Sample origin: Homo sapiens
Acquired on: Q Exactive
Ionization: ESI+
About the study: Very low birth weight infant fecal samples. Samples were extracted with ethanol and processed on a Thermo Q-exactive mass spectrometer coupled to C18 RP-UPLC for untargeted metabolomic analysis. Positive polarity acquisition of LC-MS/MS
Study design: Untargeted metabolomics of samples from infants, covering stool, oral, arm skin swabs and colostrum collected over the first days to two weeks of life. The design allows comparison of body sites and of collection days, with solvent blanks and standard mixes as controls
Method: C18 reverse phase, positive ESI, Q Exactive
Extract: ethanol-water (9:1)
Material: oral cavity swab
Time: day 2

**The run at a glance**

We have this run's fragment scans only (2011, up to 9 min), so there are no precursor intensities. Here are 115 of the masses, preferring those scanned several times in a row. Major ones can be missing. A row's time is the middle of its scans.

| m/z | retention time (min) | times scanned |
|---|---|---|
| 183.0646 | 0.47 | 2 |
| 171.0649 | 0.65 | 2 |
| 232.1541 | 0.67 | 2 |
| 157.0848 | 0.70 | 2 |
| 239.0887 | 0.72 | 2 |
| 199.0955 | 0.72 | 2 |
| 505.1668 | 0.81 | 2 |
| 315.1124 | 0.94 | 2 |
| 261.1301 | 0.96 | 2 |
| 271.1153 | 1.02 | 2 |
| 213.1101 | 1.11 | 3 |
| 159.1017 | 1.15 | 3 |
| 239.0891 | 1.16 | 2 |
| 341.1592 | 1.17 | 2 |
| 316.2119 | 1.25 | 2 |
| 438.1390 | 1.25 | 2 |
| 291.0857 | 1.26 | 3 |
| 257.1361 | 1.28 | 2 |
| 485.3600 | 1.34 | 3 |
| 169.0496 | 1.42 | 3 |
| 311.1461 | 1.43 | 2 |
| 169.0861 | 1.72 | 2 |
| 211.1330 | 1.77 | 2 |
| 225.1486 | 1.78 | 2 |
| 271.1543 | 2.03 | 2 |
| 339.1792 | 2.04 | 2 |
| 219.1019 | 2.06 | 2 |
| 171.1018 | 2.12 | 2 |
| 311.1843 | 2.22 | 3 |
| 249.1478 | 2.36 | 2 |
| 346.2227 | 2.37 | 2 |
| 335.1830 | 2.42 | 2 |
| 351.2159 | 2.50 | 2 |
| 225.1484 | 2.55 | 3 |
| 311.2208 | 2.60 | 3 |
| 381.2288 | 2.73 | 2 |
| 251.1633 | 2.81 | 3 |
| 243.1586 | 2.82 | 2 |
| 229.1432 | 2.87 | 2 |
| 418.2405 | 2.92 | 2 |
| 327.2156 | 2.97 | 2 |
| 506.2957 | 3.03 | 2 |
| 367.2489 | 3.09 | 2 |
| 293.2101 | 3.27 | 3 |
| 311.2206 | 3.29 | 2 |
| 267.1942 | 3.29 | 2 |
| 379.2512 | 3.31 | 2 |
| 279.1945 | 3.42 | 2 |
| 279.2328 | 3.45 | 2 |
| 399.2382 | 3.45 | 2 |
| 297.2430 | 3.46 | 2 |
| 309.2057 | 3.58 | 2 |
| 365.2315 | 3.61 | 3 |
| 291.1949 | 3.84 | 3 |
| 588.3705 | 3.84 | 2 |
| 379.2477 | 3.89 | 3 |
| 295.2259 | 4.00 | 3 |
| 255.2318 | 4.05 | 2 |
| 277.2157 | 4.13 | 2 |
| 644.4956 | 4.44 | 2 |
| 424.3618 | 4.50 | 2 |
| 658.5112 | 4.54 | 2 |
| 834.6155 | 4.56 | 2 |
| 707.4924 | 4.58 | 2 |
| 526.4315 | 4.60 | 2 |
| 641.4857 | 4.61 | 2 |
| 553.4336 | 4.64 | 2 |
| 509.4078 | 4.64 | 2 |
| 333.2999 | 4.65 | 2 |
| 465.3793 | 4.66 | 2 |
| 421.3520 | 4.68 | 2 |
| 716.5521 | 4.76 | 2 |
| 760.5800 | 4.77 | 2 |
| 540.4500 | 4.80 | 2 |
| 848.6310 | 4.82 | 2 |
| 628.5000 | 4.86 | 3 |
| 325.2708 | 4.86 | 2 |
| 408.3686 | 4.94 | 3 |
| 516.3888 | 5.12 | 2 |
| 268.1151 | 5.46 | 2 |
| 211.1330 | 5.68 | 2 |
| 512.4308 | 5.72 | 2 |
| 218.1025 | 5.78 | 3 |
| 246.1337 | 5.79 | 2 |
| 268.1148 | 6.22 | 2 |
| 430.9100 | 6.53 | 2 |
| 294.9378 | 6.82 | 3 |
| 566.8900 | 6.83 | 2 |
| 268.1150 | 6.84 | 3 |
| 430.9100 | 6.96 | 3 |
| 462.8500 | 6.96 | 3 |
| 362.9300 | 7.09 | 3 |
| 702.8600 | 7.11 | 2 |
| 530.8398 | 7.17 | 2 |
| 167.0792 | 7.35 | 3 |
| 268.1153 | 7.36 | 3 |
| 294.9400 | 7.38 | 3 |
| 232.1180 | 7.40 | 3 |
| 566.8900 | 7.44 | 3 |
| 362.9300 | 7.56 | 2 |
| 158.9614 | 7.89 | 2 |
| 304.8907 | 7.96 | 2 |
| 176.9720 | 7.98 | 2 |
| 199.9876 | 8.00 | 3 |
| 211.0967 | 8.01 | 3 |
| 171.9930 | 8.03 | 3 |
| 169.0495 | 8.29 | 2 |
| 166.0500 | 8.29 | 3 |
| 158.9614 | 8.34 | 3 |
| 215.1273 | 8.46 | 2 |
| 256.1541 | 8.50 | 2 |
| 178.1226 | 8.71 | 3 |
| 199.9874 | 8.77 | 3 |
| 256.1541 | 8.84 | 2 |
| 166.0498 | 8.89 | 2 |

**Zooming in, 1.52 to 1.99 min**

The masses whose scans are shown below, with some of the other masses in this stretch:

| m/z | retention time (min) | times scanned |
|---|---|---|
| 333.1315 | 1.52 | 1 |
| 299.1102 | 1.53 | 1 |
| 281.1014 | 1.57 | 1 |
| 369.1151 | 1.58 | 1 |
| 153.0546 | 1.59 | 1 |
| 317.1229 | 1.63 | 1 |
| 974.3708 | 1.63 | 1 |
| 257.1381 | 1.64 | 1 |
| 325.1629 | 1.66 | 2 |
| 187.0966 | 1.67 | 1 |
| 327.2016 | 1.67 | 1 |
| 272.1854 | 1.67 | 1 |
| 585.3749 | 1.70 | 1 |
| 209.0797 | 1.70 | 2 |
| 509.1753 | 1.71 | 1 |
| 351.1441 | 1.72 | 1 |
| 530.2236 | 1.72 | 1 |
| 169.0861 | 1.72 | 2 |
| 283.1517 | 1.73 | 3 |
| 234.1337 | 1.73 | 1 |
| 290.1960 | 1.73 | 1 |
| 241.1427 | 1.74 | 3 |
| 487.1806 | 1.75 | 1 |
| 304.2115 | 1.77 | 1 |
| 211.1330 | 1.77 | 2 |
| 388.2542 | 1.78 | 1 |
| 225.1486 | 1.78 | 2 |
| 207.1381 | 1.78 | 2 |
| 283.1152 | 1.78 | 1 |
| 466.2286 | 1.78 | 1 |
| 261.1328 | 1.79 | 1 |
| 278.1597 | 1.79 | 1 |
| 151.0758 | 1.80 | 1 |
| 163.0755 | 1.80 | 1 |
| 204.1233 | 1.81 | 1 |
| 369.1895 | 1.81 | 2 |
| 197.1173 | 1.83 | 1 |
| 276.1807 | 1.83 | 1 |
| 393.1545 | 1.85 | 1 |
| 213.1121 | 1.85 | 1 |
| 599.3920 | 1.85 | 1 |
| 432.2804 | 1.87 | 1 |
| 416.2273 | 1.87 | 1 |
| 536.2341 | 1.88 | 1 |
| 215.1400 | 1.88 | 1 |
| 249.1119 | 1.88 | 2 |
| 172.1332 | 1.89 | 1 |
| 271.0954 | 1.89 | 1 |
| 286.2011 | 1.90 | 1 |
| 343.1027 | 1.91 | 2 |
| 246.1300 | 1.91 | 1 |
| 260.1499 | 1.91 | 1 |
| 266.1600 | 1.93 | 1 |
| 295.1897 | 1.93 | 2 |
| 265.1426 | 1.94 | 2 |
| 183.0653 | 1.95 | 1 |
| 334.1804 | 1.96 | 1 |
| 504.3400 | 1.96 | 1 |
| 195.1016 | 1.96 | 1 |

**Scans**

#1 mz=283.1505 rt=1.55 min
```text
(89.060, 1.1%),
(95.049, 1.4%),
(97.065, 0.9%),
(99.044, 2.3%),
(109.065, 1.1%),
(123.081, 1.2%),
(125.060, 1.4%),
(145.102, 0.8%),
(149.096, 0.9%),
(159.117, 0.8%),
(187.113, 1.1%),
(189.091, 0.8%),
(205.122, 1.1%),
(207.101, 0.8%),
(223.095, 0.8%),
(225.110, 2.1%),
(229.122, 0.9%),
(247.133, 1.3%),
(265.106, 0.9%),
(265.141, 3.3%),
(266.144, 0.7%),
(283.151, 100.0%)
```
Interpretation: Mass differences fit H2O to 265.141. By mass alone: 159.117 C12H15+, 145.102 C11H13+, 89.060 C4H9O2+.

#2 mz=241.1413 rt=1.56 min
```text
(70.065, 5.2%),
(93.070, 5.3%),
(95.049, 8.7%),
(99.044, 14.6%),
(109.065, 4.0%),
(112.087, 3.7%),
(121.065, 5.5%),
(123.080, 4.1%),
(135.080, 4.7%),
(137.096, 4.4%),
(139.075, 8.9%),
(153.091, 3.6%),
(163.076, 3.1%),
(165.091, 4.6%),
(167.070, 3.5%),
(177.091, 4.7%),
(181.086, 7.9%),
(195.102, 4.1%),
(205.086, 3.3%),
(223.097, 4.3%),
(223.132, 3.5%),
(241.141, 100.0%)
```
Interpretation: Mass differences fit H2O to 223.132. By mass alone: 70.065 C4H8N+.

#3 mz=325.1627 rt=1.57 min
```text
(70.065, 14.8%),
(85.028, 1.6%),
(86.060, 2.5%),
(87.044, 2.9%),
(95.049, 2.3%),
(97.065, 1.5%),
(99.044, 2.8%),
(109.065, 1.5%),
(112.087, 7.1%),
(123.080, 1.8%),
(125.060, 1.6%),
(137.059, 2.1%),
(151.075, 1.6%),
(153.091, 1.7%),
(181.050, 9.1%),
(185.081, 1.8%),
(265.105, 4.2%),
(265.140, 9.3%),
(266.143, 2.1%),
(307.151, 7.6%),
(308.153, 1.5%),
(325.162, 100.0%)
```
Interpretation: Mass differences fit H2O to 307.151, C2H4O2 to 265.140. By mass alone: 87.044 C4H7O2+, 86.060 C4H8NO+, 85.028 C4H5O2+, 70.065 C4H8N+.

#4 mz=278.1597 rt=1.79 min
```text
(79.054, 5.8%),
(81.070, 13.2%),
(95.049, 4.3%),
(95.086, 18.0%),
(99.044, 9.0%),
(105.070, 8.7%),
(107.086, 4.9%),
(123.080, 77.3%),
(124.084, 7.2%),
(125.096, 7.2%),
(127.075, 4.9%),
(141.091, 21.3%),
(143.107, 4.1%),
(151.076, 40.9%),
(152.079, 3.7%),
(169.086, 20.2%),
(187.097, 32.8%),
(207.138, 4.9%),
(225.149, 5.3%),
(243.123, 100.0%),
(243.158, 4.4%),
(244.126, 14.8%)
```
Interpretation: Ion C12H24NO6+, likely [M+NH4]+ of C12H20O6; structure open.
Fragment ions: 243.123 C12H19O5+ loss of H2O + NH3; 187.097 C9H15O4+ loss of C3H9NO2; 169.086 C9H13O3+; 151.076 C9H11O2+; 143.107 C8H15O2+ loss of C4H9NO4; 141.091 C8H13O2+ loss of C4H11NO4; 127.075 C7H11O2+ loss of C5H13NO4; 107.086 C8H11+; 105.070 C8H9+; 99.044 C5H7O2+ loss of C7H17NO4; 95.086 C7H11+ loss of C5H13NO6; 95.049 C6H7O+; 81.070 C6H9+ loss of C6H15NO6; 79.054 C6H7+

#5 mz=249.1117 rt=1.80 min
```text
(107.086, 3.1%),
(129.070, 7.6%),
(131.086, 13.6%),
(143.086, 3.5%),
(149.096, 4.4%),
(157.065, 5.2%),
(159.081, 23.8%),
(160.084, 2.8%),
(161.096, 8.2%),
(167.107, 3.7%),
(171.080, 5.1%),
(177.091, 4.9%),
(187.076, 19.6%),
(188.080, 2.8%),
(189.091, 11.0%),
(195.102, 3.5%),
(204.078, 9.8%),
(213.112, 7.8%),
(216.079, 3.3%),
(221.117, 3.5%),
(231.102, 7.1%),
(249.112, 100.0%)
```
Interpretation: Composition C14H17O4+; not identified further.
Fragment ions: 249.112 precursor; 231.102 C14H15O3+ loss of H2O; 221.117 C13H17O3+ loss of CO; 216.079 C13H12O3+•; 204.078 C12H12O3+•; 195.102 C11H15O3+ loss of C3H2O; 189.091 C12H13O2+ loss of C2H4O2; 187.076 C12H11O2+ loss of C2H6O2; 177.091 C11H13O2+ loss of C3H4O2; 171.080 C12H11O+ loss of C2H6O3; 167.107 C10H15O2+ loss of C4H2O2; 161.096 C11H13O+ loss of C3H4O3; 159.081 C11H11O+ loss of C3H6O3; 157.065 C11H9O+ loss of C3H8O3; 149.096 C10H13O+ loss of C4H4O3; 143.086 C11H11+ loss of C3H6O4; 131.086 C10H11+ loss of C4H6O4; 129.070 C10H9+ loss of C4H8O4; 107.086 C8H11+ loss of C6H6O4

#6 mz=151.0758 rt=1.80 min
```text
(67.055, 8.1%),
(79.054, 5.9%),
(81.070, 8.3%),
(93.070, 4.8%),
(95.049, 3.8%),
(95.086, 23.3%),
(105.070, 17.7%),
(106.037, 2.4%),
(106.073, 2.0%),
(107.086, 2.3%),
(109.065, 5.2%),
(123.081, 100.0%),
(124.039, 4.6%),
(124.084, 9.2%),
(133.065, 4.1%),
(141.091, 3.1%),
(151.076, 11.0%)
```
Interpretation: Composition C9H11O2+; not identified further.
Fragment ions: 151.076 precursor; 133.065 C9H9O+ loss of H2O; 109.065 C7H9O+ loss of C2H2O; 105.070 C8H9+ loss of CH2O2; 95.086 C7H11+ loss of C2O2; 93.070 C7H9+ loss of C2H2O2; 81.070 C6H9+ loss of C3H2O2; 79.054 C6H7+ loss of C3H4O2; 67.055 C5H7+ loss of C4H4O2

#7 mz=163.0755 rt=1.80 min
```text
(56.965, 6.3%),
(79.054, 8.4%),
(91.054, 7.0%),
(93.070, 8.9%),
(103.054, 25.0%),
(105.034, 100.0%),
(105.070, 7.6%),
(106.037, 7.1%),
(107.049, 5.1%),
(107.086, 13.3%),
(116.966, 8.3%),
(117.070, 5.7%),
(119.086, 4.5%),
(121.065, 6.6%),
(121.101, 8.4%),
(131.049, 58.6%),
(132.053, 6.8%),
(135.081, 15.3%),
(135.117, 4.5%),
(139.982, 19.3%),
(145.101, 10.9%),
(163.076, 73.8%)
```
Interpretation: Composition C10H11O2+; not identified further. May be an in-source fragment.
Fragment ions: 163.076 precursor; 131.049 C9H7O+ loss of CH4O; 121.065 C8H9O+ loss of C2H2O; 119.086 C9H11+ loss of CO2; 117.070 C9H9+ loss of CH2O2; 107.086 C8H11+ loss of C2O2; 107.049 C7H7O+ loss of C3H4O; 105.070 C8H9+ loss of C2H2O2; 105.034 C7H5O+ loss of C3H6O; 103.054 C8H7+ loss of C2H4O2; 93.070 C7H9+ loss of C3H2O2; 91.054 C7H7+ loss of C3H4O2; 79.054 C6H7+ loss of C4H4O2

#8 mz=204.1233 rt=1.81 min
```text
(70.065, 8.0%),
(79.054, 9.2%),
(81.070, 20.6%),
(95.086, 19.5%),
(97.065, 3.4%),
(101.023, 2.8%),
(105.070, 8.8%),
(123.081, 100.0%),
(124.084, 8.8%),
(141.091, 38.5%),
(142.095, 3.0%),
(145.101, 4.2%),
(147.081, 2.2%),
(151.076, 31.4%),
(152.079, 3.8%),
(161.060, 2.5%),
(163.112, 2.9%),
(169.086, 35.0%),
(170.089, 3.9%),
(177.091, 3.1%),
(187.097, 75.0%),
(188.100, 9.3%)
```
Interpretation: Composition C9H18NO4+; not identified further.
Fragment ions: 187.097 C9H15O4+ loss of NH3; 169.086 C9H13O3+ loss of H2O + NH3; 151.076 C9H11O2+ loss of 2 H2O + NH3; 141.091 C8H13O2+ loss of CH5NO2; 105.070 C8H9+; 95.086 C7H11+ loss of C2H7NO4; 81.070 C6H9+ loss of C3H9NO4; 79.054 C6H7+

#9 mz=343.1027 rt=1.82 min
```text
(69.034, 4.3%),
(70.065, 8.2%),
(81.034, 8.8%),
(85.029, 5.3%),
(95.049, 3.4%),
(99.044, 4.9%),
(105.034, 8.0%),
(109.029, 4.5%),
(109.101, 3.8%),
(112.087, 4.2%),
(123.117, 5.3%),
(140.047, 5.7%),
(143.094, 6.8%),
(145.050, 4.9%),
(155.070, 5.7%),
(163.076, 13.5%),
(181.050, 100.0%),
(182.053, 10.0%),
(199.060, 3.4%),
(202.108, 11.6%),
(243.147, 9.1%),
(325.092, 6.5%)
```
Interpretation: Composition C15H19O9+; not identified further.
Fragment ions: 325.092 C15H17O8+ loss of H2O; 181.050 C9H9O4+ loss of C6H10O5; 163.076 C10H11O2+ loss of C5H8O7; 155.070 C8H11O3+ loss of C7H8O6; 145.050 C6H9O4+ loss of C9H10O5; 123.117 C9H15+; 109.029 C6H5O2+; 105.034 C7H5O+; 99.044 C5H7O2+; 85.029 C4H5O2+; 81.034 C5H5O+; 69.034 C4H5O+

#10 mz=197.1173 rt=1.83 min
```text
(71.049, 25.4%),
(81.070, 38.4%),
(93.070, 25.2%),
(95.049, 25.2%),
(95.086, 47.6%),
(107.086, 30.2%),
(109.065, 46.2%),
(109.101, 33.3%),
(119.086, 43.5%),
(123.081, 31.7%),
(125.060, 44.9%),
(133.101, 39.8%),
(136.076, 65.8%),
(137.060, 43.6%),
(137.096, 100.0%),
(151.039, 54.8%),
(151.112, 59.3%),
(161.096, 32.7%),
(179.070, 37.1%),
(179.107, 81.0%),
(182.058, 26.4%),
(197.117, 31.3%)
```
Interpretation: Composition C11H17O3+; not identified further.
Fragment ions: 197.117 precursor; 179.107 C11H15O2+ loss of H2O; 161.096 C11H13O+ loss of 2 H2O; 151.112 C10H15O+ loss of CH2O2; 137.096 C9H13O+ loss of C2H4O2; 137.060 C8H9O2+ loss of C3H8O; 133.101 C10H13+ loss of CH2O2 + H2O; 125.060 C7H9O2+ loss of C4H8O; 119.086 C9H11+ loss of C2H6O3; 109.101 C8H13+ loss of C3H4O3; 109.065 C7H9O+ loss of C4H8O2; 107.086 C8H11+ loss of C3H6O3; 95.086 C7H11+ loss of C4H6O3; 95.049 C6H7O+ loss of C5H10O2; 93.070 C7H9+ loss of C4H8O3; 81.070 C6H9+ loss of C5H8O3; 71.049 C4H7O+ loss of C7H10O2

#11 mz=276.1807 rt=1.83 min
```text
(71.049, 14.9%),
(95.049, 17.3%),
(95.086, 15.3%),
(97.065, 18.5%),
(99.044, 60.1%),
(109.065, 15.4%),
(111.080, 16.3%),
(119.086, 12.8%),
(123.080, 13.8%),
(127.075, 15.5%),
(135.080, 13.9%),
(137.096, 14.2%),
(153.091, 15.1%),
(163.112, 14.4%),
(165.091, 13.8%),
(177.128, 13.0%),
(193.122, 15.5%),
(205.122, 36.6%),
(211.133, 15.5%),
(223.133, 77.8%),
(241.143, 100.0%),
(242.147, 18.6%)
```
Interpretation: Ion C13H26NO5+, likely [M+NH4]+ of C13H22O5; structure open.
Fragment ions: 241.143 C13H21O4+ loss of H2O + NH3; 223.133 C13H19O3+ loss of 2 H2O + NH3; 211.133 C12H19O3+; 205.122 C13H17O2+; 193.122 C12H17O2+; 177.128 C12H17O+; 165.091 C10H13O2+; 163.112 C11H15O+; 137.096 C9H13O+; 127.075 C7H11O2+ loss of C6H15NO3; 119.086 C9H11+; 111.080 C7H11O+ loss of C6H15NO4; 109.065 C7H9O+; 99.044 C5H7O2+ loss of C8H19NO3; 97.065 C6H9O+ loss of C7H17NO4; 95.086 C7H11+ loss of C6H15NO5; 95.049 C6H7O+; 71.049 C4H7O+

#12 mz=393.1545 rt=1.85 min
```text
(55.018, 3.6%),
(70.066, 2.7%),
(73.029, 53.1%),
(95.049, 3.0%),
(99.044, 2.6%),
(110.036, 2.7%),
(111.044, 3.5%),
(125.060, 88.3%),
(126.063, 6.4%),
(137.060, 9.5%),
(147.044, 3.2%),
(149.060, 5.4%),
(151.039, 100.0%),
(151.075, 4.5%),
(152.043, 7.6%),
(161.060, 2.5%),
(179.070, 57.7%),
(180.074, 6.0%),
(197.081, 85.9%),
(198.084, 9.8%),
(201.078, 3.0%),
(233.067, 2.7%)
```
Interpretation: Composition C20H25O8+; not identified further. Class: Organooxygen compounds.
Fragment ions: 197.081 C10H13O4+ loss of C10H12O4; 179.070 C10H11O3+; 151.075 C9H11O2+; 151.039 C8H7O3+; 149.060 C9H9O2+; 137.060 C8H9O2+; 125.060 C7H9O2+; 73.029 C3H5O2+

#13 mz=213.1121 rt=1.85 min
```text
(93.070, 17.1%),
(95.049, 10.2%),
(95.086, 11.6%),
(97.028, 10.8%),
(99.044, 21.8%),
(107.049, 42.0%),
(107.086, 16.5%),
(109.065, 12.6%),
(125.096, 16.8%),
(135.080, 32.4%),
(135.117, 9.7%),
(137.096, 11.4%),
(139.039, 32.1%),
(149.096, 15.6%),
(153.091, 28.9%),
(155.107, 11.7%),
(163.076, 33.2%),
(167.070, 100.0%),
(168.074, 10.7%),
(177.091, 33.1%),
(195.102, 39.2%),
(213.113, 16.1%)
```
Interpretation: Composition C11H17O4+; not identified further. Class: Phenols.
Fragment ions: 213.113 precursor; 195.102 C11H15O3+ loss of H2O; 177.091 C11H13O2+ loss of 2 H2O; 167.070 C9H11O3+ loss of C2H6O; 163.076 C10H11O2+; 155.107 C9H15O2+ loss of C2H2O2; 153.091 C9H13O2+ loss of C2H4O2; 149.096 C10H13O+ loss of CH2O2 + H2O; 139.039 C7H7O3+ loss of C4H10O; 137.096 C9H13O+ loss of C2H4O3; 135.117 C10H15+ loss of CH2O4; 109.065 C7H9O+ loss of C4H8O3; 107.086 C8H11+ loss of C3H6O4; 107.049 C7H7O+ loss of C4H10O3; 99.044 C5H7O2+ loss of C6H10O2; 97.028 C5H5O2+ loss of C6H12O2; 95.086 C7H11+ loss of C4H6O4; 95.049 C6H7O+ loss of C5H10O3; 93.070 C7H9+ loss of C4H8O4

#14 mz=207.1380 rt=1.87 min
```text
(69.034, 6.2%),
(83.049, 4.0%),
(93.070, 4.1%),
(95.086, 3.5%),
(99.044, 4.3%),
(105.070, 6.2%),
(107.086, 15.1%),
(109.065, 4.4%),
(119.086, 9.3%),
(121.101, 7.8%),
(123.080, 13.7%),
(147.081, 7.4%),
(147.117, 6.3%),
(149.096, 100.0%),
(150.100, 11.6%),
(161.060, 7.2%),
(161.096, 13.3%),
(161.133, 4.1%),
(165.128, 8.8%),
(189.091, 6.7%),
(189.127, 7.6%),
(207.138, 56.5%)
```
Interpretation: Composition C13H19O2+; not identified further. May be an in-source fragment.
Fragment ions: 207.138 precursor; 189.127 C13H17O+ loss of H2O; 165.128 C11H17O+ loss of C2H2O; 161.133 C12H17+ loss of CH2O2; 161.096 C11H13O+ loss of C2H6O; 149.096 C10H13O+ loss of C3H6O; 147.117 C11H15+ loss of C2H4O2; 147.081 C10H11O+ loss of C3H8O; 119.086 C9H11+ loss of C4H8O2; 109.065 C7H9O+ loss of C6H10O; 107.086 C8H11+ loss of C5H8O2; 105.070 C8H9+ loss of C5H10O2; 99.044 C5H7O2+ loss of C8H12; 93.070 C7H9+ loss of C6H10O2; 69.034 C4H5O+ loss of C9H14O

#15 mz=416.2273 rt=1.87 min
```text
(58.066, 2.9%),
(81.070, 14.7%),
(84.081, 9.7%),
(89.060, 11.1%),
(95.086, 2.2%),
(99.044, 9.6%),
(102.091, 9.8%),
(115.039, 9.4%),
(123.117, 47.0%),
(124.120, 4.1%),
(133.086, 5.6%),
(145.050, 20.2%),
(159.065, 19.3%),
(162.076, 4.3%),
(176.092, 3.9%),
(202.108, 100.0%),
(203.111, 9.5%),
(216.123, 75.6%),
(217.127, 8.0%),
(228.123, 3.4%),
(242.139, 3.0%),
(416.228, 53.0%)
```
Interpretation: Ion C20H34NO8+, likely [M+H]+ of C20H33NO8; structure open.
Fragment ions: 416.228 precursor; 216.123 C10H18NO4+; 202.108 C9H16NO4+; 162.076 C6H12NO4+; 159.065 C7H11O4+; 145.050 C6H9O4+; 133.086 C6H13O3+; 123.117 C9H15+; 115.039 C5H7O3+; 102.091 C5H12NO+; 99.044 C5H7O2+; 89.060 C4H9O2+; 84.081 C5H10N+; 81.070 C6H9+

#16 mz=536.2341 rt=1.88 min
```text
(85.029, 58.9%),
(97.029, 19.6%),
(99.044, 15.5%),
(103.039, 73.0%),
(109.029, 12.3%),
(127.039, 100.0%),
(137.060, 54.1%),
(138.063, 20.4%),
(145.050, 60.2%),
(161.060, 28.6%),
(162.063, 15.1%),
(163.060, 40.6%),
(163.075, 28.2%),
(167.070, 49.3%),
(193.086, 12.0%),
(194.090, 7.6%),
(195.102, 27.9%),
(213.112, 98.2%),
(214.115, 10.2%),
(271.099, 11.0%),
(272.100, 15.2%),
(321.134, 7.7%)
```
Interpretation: Ion C23H38NO13+, likely [M+NH4]+ of C23H34O13; structure open.
Fragment ions: 271.099 C19H13NO+•; 213.112 C11H17O4+; 195.102 C11H15O3+; 193.086 C11H13O3+; 167.070 C9H11O3+; 163.075 C10H11O2+; 163.060 C6H11O5+; 161.060 C10H9O2+; 145.050 C6H9O4+; 137.060 C8H9O2+; 127.039 C6H7O3+; 109.029 C6H5O2+; 103.039 C4H7O3+; 99.044 C5H7O2+; 97.029 C5H5O2+; 85.029 C4H5O2+

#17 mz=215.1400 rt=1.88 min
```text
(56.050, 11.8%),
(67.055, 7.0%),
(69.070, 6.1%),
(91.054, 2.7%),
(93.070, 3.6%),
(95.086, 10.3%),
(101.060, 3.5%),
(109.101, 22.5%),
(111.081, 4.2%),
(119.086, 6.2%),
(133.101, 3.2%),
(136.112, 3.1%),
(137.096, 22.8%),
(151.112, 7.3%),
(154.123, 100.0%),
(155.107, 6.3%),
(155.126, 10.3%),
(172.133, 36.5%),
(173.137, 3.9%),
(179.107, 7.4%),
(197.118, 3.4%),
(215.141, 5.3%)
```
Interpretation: Ion C10H19N2O3+, likely [M+H]+ of C10H18N2O3; structure open.
Fragment ions: 215.141 precursor; 172.133 C9H18NO2+ loss of HNCO; 155.107 C9H15O2+ loss of CH4N2O; 154.123 C9H16NO+ loss of CH3NO2; 137.096 C9H13O+ loss of CH6N2O2; 119.086 C9H11+; 111.081 C7H11O+ loss of C3H8N2O2; 109.101 C8H13+ loss of C2H6N2O3; 95.086 C7H11+ loss of C3H8N2O3; 69.070 C5H9+ loss of C5H10N2O3; 67.055 C5H7+ loss of C5H12N2O3; 56.050 C3H6N+ loss of C7H13NO3
Possible structures for C10H18N2O3 [M+H]+ (probability): Dethiobiotin, CC1NC(=O)NC1CCCCCC(=O)O 38%; 2-[1-[(carbamoylamino)methyl]cyclohexyl]acetic acid, NC(=O)NCC1(CC(=O)O)CCCCC1 4%; none of these 58%

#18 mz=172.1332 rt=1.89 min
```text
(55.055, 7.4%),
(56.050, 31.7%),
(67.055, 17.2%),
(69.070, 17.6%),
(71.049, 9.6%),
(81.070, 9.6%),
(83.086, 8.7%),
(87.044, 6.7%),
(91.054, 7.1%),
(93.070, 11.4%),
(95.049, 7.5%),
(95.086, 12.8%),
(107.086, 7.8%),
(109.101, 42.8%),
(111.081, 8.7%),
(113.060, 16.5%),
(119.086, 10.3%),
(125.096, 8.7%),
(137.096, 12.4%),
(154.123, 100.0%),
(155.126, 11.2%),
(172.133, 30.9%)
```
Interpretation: Composition C9H18NO2+; not identified further.
Fragment ions: 172.133 precursor; 154.123 C9H16NO+ loss of H2O; 137.096 C9H13O+ loss of H2O + NH3; 119.086 C9H11+ loss of 2 H2O + NH3; 113.060 C6H9O2+ loss of C3H9N; 111.081 C7H11O+ loss of C2H7NO; 109.101 C8H13+ loss of CH5NO2; 107.086 C8H11+; 95.086 C7H11+ loss of C2H7NO2; 95.049 C6H7O+; 93.070 C7H9+; 91.054 C7H7+; 87.044 C4H7O2+ loss of C5H11N; 83.086 C6H11+ loss of C3H7NO2; 81.070 C6H9+ loss of C3H9NO2; 71.049 C4H7O+ loss of C5H11NO; 69.070 C5H9+ loss of C4H9NO2; 67.055 C5H7+ loss of C4H11NO2; 56.050 C3H6N+ loss of C6H12O2; 55.055 C4H7+ loss of C5H11NO2

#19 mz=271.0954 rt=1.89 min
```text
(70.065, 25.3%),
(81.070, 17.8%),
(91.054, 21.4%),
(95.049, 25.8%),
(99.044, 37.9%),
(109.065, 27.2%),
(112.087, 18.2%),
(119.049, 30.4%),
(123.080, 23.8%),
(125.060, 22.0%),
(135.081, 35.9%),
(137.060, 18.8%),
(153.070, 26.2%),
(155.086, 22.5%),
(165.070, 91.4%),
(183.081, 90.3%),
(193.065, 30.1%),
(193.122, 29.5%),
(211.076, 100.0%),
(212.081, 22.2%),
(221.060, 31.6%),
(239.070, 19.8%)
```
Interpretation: Mass differences fit CH4O to 239.070, C2H4O2 to 211.076. By mass alone: 155.086 C12H11+, 91.054 C7H7+, 81.070 C6H9+, 70.065 C4H8N+.

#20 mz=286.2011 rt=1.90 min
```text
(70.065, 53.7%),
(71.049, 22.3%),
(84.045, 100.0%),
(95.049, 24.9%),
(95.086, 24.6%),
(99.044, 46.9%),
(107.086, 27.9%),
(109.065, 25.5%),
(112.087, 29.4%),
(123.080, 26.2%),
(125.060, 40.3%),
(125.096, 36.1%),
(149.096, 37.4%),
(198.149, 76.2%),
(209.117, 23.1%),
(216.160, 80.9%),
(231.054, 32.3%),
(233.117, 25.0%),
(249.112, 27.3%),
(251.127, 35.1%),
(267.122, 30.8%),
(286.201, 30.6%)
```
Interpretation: Composition C15H28NO4+; not identified further.
Fragment ions: 286.201 precursor; 216.160 C11H22NO3+ loss of C4H6O; 209.117 C12H17O3+; 198.149 C11H20NO2+ loss of C4H8O2; 149.096 C10H13O+; 125.060 C7H9O2+ loss of C8H19NO2; 109.065 C7H9O+ loss of C8H19NO3; 107.086 C8H11+ loss of C7H17NO4; 99.044 C5H7O2+ loss of C10H21NO2; 95.086 C7H11+ loss of C8H17NO4; 95.049 C6H7O+ loss of C9H21NO3; 84.045 C4H6NO+; 71.049 C4H7O+; 70.065 C4H8N+

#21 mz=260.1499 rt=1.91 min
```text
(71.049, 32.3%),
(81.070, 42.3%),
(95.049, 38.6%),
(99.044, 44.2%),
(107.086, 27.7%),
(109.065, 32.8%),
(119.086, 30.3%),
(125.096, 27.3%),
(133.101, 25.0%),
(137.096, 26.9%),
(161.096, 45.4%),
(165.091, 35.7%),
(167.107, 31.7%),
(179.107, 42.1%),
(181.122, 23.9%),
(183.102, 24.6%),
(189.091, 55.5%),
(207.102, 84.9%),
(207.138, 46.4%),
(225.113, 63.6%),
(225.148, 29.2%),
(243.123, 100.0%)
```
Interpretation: Ion C12H22NO5+, likely [M+NH4]+ of C12H18O5; structure open.
Fragment ions: 243.123 C12H19O5+ loss of NH3; 225.113 C12H17O4+ loss of H2O + NH3; 207.102 C12H15O3+ loss of 2 H2O + NH3; 189.091 C12H13O2+; 183.102 C10H15O3+ loss of C2H7NO2; 181.122 C11H17O2+ loss of CH5NO3; 179.107 C11H15O2+; 167.107 C10H15O2+ loss of C2H7NO3; 165.091 C10H13O2+; 161.096 C11H13O+; 137.096 C9H13O+ loss of C3H9NO4; 133.101 C10H13+; 119.086 C9H11+; 109.065 C7H9O+ loss of C5H13NO4; 107.086 C8H11+ loss of C4H11NO5; 99.044 C5H7O2+ loss of C7H15NO3; 95.049 C6H7O+ loss of C6H15NO4; 81.070 C6H9+ loss of C6H13NO5; 71.049 C4H7O+ loss of C8H15NO4

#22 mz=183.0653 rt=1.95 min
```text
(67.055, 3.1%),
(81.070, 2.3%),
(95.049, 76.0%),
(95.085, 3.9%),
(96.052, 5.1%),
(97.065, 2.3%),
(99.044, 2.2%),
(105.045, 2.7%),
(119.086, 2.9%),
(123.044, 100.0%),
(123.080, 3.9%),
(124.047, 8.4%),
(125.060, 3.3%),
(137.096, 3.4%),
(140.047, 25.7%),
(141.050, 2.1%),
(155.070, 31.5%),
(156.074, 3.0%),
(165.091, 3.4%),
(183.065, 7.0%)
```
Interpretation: Ion C9H11O4+, likely [M+H]+ of C9H10O4; structure open.
Fragment ions: 183.065 precursor; 155.070 C8H11O3+ loss of CO; 140.047 C7H8O3+•; 123.044 C7H7O2+ loss of C2H4O2; 95.049 C6H7O+ loss of C3H4O3
Possible structures for C9H10O4 [M+H]+ (probability): Syringaldehyde, COc1cc(C=O)cc(OC)c1O 29%; 5-hydroxy-2,4-dimethoxybenzaldehyde, COc1cc(OC)c(C=O)cc1O 3%; 4-hydroxy-2,5-dimethoxybenzaldehyde, COc1cc(C=O)c(OC)cc1O 3%; none of these 65%

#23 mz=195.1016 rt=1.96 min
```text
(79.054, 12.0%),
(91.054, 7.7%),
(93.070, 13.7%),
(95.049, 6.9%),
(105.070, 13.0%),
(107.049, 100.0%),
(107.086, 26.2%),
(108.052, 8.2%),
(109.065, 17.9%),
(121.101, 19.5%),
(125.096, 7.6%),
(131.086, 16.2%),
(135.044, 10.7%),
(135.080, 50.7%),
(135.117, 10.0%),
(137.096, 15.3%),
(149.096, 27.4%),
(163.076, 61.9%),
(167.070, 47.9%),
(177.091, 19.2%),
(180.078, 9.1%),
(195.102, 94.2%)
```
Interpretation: Composition C11H15O3+; not identified further.
Fragment ions: 195.102 precursor; 177.091 C11H13O2+ loss of H2O; 167.070 C9H11O3+ loss of C2H4; 163.076 C10H11O2+ loss of CH4O; 149.096 C10H13O+ loss of CH2O2; 137.096 C9H13O+ loss of C2H2O2; 135.044 C8H7O2+ loss of C3H8O; 131.086 C10H11+ loss of CH2O2 + H2O; 109.065 C7H9O+ loss of C4H6O2; 107.086 C8H11+ loss of C3H4O3; 107.049 C7H7O+ loss of C4H8O2; 105.070 C8H9+ loss of C3H6O3; 95.049 C6H7O+ loss of C5H8O2; 93.070 C7H9+ loss of C4H6O3; 91.054 C7H7+ loss of C4H8O3; 79.054 C6H7+ loss of C5H8O3

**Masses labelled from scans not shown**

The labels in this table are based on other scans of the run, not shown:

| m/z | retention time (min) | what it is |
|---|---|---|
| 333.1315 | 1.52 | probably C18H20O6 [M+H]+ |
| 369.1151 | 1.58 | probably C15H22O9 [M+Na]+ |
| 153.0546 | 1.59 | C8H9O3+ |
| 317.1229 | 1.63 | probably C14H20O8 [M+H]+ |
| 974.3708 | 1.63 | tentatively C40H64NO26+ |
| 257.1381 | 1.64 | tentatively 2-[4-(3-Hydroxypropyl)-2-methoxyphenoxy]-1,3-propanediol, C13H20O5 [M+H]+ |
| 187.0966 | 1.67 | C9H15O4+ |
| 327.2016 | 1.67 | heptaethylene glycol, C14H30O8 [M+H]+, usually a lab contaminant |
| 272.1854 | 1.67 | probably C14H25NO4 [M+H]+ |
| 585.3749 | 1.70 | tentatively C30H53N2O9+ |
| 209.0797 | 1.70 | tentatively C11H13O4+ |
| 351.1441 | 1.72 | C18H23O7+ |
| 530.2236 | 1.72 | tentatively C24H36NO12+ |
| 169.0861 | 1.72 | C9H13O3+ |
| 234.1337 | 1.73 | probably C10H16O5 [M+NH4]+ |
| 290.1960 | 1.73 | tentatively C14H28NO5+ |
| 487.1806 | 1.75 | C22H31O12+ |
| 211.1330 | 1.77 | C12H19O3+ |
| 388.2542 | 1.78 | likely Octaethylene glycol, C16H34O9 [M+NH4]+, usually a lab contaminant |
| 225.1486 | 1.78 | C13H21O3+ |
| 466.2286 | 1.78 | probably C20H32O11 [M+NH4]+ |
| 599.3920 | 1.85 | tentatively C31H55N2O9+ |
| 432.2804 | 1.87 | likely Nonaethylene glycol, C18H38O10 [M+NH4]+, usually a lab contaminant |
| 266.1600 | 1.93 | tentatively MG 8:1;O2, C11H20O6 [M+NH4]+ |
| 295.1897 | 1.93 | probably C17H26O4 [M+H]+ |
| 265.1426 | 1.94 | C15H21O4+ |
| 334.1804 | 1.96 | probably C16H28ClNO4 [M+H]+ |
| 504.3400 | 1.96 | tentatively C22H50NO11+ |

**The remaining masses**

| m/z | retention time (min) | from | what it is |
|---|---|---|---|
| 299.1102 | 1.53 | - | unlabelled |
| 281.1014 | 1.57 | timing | probably [M+H-2H2O]+ of the molecule that gives 317.1229 (C14H20O8) |
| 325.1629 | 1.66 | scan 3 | unlabelled |
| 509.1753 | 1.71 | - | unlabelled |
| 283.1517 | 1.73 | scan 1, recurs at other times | unlabelled (perhaps background, or a peak's tail) |
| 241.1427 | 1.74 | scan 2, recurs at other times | unlabelled (perhaps background, or a peak's tail) |
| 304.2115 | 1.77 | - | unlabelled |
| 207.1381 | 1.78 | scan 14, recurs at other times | C13H19O2+ (perhaps background, or a peak's tail) |
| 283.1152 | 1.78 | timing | probably [M+Na]+ of the molecule that gives 278.1597 (C12H20O6) |
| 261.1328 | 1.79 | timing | probably [M+H]+ of the molecule that gives 278.1597 (C12H20O6) |
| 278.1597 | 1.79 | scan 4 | probably C12H20O6 [M+NH4]+ |
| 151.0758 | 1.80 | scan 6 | C9H11O2+ |
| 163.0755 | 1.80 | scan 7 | C10H11O2+ |
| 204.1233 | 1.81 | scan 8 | C9H18NO4+ |
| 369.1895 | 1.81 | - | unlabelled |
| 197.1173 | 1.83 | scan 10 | C11H17O3+ |
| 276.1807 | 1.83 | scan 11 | probably C13H22O5 [M+NH4]+ |
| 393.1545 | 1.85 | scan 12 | C20H25O8+ |
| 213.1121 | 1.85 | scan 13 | C11H17O4+ |
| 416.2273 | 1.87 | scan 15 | probably C20H33NO8 [M+H]+ |
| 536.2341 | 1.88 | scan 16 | probably C23H34O13 [M+NH4]+ |
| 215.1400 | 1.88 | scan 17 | probably C10H18N2O3 [M+H]+ |
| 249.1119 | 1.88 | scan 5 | C14H17O4+ |
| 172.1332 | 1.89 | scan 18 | C9H18NO2+ |
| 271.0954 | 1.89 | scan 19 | unlabelled |
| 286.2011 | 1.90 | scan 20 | C15H28NO4+ |
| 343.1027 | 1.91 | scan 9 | C15H19O9+ |
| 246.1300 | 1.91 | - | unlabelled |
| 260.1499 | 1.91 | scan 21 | probably C12H18O5 [M+NH4]+ |
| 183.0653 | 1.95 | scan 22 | probably C9H10O4 [M+H]+ |
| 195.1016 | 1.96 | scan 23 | C11H15O3+ |

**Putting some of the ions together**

- At 1.63 min, 2 masses probably come from one molecule, C14H20O8: 317.1229 [M+H]+ and 281.1014 [M+H-2H2O]+.
- At 1.79 min, 3 masses probably come from one molecule, C12H20O6: 278.1597 [M+NH4]+, 261.1328 [M+H]+ and 283.1152 [M+Na]+.